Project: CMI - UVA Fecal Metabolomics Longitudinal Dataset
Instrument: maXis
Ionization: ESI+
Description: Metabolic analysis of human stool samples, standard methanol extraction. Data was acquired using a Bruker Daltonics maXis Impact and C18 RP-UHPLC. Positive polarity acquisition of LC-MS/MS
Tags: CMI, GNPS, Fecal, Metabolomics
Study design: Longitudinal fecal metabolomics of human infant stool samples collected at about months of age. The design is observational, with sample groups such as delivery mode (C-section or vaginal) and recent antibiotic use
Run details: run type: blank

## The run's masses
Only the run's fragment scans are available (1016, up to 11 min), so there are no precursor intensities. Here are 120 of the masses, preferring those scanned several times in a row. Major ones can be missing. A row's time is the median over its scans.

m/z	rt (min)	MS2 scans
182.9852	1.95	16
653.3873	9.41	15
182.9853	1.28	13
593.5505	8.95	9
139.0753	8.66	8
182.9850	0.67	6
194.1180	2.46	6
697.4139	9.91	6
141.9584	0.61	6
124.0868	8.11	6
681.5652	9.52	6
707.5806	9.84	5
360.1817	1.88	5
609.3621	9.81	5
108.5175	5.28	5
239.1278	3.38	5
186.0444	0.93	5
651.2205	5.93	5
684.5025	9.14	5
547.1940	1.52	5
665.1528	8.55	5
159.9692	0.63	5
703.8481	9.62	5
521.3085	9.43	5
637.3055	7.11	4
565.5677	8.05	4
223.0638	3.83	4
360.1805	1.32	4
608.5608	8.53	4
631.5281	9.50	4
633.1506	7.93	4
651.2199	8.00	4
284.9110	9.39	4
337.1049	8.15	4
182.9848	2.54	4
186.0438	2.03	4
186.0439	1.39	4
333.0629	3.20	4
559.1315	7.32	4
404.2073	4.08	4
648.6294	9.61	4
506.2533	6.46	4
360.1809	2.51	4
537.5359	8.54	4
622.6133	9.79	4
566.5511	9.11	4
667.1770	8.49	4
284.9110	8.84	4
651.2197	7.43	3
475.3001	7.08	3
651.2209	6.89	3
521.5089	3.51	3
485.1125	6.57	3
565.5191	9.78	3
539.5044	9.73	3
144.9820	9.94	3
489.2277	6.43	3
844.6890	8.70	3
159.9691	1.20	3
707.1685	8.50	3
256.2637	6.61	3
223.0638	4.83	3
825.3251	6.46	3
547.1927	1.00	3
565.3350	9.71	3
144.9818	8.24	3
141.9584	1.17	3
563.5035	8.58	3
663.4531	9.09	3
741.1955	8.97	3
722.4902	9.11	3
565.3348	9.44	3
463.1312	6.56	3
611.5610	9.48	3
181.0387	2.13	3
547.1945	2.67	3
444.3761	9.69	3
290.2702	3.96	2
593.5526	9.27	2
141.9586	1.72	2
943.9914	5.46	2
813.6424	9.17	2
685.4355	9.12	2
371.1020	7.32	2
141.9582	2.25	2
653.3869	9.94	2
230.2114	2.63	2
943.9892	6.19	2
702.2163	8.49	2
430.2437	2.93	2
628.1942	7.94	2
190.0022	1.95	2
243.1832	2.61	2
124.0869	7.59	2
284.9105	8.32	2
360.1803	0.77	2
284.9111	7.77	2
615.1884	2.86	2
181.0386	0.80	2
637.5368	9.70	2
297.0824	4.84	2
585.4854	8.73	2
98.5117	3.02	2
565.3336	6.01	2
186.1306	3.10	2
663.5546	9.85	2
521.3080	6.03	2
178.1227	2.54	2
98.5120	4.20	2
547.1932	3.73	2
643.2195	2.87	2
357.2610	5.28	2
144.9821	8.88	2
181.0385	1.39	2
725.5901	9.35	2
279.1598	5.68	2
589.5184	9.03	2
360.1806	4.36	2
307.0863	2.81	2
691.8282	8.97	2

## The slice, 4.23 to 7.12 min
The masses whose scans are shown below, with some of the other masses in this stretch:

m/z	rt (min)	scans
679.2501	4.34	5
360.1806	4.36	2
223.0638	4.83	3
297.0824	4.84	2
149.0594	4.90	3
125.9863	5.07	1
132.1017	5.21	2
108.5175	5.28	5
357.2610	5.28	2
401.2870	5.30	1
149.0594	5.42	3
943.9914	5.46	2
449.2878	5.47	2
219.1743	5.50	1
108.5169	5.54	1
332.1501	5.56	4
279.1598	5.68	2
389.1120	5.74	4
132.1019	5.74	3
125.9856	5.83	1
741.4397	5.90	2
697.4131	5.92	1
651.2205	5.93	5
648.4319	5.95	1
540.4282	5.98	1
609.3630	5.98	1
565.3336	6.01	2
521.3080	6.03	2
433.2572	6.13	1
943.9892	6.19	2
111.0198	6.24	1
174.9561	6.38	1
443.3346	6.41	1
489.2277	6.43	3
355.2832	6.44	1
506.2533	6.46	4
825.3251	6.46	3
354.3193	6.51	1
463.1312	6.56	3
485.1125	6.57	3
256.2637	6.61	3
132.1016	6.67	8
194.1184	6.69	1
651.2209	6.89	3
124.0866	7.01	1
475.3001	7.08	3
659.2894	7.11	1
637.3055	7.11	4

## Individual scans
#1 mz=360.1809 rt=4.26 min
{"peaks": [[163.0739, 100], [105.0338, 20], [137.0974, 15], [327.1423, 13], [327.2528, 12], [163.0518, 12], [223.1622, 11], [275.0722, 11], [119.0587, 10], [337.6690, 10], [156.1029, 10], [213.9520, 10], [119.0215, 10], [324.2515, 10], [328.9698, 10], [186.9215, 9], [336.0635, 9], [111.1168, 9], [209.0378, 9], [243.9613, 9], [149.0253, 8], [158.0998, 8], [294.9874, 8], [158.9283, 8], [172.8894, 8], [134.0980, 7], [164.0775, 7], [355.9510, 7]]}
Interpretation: Tentative composition C20H26NO5+.

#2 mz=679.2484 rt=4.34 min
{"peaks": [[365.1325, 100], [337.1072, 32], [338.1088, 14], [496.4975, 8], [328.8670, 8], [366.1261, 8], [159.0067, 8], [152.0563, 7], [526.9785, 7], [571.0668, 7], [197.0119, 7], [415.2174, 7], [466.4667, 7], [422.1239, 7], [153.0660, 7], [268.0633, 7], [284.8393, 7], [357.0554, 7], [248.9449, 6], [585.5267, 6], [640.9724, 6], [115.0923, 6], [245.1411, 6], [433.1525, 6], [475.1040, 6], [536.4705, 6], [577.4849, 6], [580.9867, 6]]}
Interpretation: Ranked ion formulas (unconfirmed): C33H40N2NaO12+, score 0.09.

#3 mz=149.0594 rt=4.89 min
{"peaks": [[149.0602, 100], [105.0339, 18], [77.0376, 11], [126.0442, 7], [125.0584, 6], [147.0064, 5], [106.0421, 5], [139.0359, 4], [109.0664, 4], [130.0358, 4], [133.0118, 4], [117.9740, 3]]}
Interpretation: Ion C9H9O2+, likely [M+H]+ of C9H8O2; structure open.

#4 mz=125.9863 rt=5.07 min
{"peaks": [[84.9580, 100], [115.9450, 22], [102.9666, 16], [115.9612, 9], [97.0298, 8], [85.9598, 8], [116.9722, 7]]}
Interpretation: Likely inorganic or metal-containing ion. Confidence 0.80.

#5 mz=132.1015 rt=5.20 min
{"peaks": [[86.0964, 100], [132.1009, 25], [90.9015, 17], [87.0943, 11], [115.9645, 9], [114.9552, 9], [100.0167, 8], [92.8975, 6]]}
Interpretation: Ion C6H14NO2+, likely [M+H]+ of C6H13NO2; structure open. Confidence 0.94. Class: Carboxylic acids and derivatives.
Ranked candidates for C6H13NO2 [M+H]+: Leucine, CC(C)CC(N)C(=O)O: 0.50; Isoleucine, CCC(C)C(N)C(=O)O: 0.07; none of these: 0.43
Annotated peaks: 86.0964: C5H12N+; 132.1009: C6H14NO2+ precursor

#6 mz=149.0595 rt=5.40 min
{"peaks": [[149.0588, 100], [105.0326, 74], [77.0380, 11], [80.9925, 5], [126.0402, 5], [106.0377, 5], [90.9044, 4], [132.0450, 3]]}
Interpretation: Composition C9H9O2+; not identified further. Confidence 1.00.
Ranked candidates: Cinnamic acid, O=C(O)C=Cc1ccccc1 as [M+H]+: 0.12; Vinyl benzoate, C=COC(=O)c1ccccc1 as [M+H]+: 0.08; 2-Hydroxyethyl benzoate, O=C(OCCO)c1ccccc1 as [M+H-H2O]+: 0.05; 2-phenyl-1,3-dioxolan-2-ol, OC1(c2ccccc2)OCCO1 as [M+H-H2O]+: 0.03; none of these: 0.72
Annotated peaks: 77.0380: C6H5+; 105.0326: C7H5O+; 149.0588: C9H9O2+ precursor

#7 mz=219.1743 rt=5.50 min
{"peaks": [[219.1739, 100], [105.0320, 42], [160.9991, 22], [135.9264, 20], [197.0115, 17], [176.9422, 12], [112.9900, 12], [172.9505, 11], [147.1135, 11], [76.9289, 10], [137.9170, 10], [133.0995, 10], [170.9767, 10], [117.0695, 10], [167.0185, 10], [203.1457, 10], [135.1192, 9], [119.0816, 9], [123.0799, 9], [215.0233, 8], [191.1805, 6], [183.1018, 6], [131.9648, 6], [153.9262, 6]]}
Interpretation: Tentative composition C15H23O+.

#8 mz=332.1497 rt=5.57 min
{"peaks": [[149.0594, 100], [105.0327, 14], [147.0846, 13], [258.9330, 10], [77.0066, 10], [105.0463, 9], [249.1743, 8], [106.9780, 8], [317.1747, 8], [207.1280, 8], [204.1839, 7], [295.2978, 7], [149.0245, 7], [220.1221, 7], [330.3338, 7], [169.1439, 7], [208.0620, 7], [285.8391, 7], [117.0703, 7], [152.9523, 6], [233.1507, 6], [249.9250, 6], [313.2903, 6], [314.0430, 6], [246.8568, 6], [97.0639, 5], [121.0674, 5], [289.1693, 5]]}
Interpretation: Composition C18H22NO5+; not identified further. Confidence 0.97.
Annotated peaks: 97.0639: C6H9O+; 105.0327: C7H5O+; 117.0703: C9H9+; 149.0594: C9H9O2+

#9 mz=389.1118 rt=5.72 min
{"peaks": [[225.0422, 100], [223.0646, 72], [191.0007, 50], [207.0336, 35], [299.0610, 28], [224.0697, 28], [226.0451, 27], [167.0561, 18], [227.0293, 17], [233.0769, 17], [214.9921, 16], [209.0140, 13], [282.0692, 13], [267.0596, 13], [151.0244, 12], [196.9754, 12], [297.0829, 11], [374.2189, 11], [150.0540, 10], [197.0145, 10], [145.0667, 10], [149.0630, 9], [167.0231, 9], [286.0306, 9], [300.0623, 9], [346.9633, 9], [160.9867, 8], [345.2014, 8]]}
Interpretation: Likely siloxane background ion. Confidence 0.66.

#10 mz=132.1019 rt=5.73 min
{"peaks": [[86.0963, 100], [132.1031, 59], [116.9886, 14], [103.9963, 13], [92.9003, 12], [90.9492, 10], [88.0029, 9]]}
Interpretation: Ion C6H14NO2+, likely [M+H]+ of C6H13NO2; structure open. Confidence 0.98.
Ranked candidates for C6H13NO2 [M+H]+: Isoleucine, CCC(C)C(N)C(=O)O: 0.13; Leucine, CC(C)CC(N)C(=O)O: 0.05; none of these: 0.82
Annotated peaks: 86.0963: C5H12N+; 132.1031: C6H14NO2+ precursor

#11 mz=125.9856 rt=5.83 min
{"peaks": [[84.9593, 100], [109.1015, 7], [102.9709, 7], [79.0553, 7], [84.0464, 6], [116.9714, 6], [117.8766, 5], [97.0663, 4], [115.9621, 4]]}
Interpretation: Likely calcium adduct ion: CaC3H4NO2+. Confidence 0.65.

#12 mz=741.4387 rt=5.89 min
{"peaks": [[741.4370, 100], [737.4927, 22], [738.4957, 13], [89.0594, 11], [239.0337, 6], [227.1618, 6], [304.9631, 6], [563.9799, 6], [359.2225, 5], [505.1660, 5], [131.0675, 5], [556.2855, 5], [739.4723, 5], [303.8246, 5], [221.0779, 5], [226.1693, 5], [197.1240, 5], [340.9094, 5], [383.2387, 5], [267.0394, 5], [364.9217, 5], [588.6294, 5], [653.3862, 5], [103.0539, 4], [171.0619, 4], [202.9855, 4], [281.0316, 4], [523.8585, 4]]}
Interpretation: Small ions: 103.0539 C8H7+, 89.0594 C4H9O2+.

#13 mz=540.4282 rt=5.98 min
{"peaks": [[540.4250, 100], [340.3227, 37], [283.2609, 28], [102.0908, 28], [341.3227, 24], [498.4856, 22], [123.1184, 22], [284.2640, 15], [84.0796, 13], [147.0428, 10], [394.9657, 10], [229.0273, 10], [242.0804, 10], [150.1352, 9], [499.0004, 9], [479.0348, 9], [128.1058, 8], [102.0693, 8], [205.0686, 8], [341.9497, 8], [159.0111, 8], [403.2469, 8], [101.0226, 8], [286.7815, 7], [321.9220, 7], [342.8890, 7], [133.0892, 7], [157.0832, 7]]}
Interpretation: Tentative composition C31H58NO6+. A better scan would help confirm this.

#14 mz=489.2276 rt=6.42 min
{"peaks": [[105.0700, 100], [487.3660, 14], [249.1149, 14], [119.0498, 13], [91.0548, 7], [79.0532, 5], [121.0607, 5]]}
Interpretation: Tentative composition C30H33O6+. Another ion of the same compound would help confirm this. Confidence 0.79.
Annotated peaks: 79.0532: C6H7+; 91.0548: C7H7+; 105.0700: C8H9+; 119.0498: C8H7O+

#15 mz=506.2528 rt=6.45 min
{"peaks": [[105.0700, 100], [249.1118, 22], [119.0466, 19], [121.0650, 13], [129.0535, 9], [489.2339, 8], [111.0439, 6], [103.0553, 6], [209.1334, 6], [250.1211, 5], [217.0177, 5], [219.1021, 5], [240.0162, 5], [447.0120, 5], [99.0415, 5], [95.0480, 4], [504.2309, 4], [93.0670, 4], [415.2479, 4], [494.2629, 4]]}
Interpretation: Ion C30H36NO6+, likely [M+NH4]+ of C30H32O6; structure open. Confidence 0.76.
Ranked candidates for C30H32O6 [M+NH4]+: Cc1ccc(C2OCC(C3OC(c4ccc(C)cc4)OC4COC(c5ccc(C)cc5)OC43)O2)cc1: 0.18; none of these: 0.82
Annotated peaks: 105.0700: C8H9+; 111.0439: C6H7O2+; 121.0650: C8H9O+; 209.1334: C16H17+; 219.1021: C13H15O3+; 249.1118: C14H17O4+; 250.1211: C17H16NO+

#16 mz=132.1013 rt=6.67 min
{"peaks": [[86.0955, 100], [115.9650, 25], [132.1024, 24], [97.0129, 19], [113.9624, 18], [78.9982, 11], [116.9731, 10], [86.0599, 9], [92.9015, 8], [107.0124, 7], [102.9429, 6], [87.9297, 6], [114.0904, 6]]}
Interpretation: Tentatively Leucine, CC(C)CC(N)C(=O)O or a related isomer (C6H13NO2, [M+H]+). Confidence 0.51. Class: Carboxylic acids and derivatives.
Annotated peaks: 86.0599: C4H8NO+; 86.0955: C5H12N+; 114.0904: C6H12NO+; 132.1024: C6H14NO2+ precursor

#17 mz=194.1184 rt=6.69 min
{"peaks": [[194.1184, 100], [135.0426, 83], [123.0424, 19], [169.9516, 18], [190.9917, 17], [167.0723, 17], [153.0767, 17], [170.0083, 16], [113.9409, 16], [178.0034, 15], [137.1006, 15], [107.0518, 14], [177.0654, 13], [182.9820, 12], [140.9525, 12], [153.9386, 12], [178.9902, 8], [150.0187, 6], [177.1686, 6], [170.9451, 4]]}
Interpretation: Tentative composition C11H16NO2+. Some main peaks are unassigned, so the spectrum may be mixed.

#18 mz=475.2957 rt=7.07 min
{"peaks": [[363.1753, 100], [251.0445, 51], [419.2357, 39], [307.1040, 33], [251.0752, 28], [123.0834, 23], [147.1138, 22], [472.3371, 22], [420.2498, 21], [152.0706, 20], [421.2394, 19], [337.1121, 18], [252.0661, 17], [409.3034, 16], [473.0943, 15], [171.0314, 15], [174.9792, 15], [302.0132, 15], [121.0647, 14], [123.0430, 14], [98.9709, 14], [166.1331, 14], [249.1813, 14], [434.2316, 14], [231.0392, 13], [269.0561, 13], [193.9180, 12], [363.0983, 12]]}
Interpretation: Tentative composition C28H44O4P+. A better scan would help confirm this. Some main peaks are unassigned, so the spectrum may be mixed.

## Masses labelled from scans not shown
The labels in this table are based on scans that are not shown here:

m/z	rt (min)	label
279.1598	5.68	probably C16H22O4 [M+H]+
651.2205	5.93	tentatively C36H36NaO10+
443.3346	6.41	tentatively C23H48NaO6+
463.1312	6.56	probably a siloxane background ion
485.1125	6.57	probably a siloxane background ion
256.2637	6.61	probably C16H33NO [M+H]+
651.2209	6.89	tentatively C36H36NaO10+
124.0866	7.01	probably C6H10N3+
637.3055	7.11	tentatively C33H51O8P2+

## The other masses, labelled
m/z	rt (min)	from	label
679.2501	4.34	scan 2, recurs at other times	unknown (perhaps background, or a peak's tail)
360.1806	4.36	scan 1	tentatively C20H26NO5+
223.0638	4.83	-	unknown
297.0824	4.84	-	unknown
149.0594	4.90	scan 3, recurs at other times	probably C9H8O2 [M+H]+ (perhaps background, or a peak's tail)
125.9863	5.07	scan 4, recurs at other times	probably an inorganic or metal-containing ion (perhaps background, or a peak's tail)
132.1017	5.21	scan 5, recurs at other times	probably C6H13NO2 [M+H]+ (perhaps background, or a peak's tail)
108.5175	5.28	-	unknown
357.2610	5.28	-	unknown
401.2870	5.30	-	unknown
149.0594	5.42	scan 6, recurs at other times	C9H9O2+ (perhaps background, or a peak's tail)
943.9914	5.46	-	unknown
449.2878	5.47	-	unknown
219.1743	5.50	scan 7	tentatively C15H23O+
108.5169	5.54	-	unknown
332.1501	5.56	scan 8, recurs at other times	C18H22NO5+ (perhaps background, or a peak's tail)
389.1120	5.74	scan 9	probably a siloxane background ion
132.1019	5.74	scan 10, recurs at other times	probably C6H13NO2 [M+H]+ (perhaps background, or a peak's tail)
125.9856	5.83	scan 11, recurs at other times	probably a calcium adduct ion (perhaps background, or a peak's tail)
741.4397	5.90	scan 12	unknown
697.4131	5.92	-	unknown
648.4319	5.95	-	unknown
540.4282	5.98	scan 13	tentatively C31H58NO6+
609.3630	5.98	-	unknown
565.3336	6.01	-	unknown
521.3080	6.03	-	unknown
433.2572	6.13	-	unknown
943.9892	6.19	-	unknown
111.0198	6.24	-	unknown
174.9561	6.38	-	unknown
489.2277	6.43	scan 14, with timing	probably [M+H]+ of the molecule that gives 506.2533 (C30H32O6)
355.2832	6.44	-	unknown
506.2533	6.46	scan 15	probably C30H32O6 [M+NH4]+
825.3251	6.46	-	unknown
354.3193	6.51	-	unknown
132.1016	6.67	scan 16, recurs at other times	tentatively Leucine or an isomer, C6H13NO2 [M+H]+ (perhaps background, or a peak's tail)
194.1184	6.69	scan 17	tentatively C11H16NO2+ (the spectrum may be mixed)
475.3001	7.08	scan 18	tentatively C28H44O4P+ (the spectrum may be mixed)
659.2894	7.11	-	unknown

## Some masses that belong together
- At 6.46 min, 2 masses probably come from one molecule, C30H32O6: 506.2533 [M+NH4]+ and 489.2277 [M+H]+.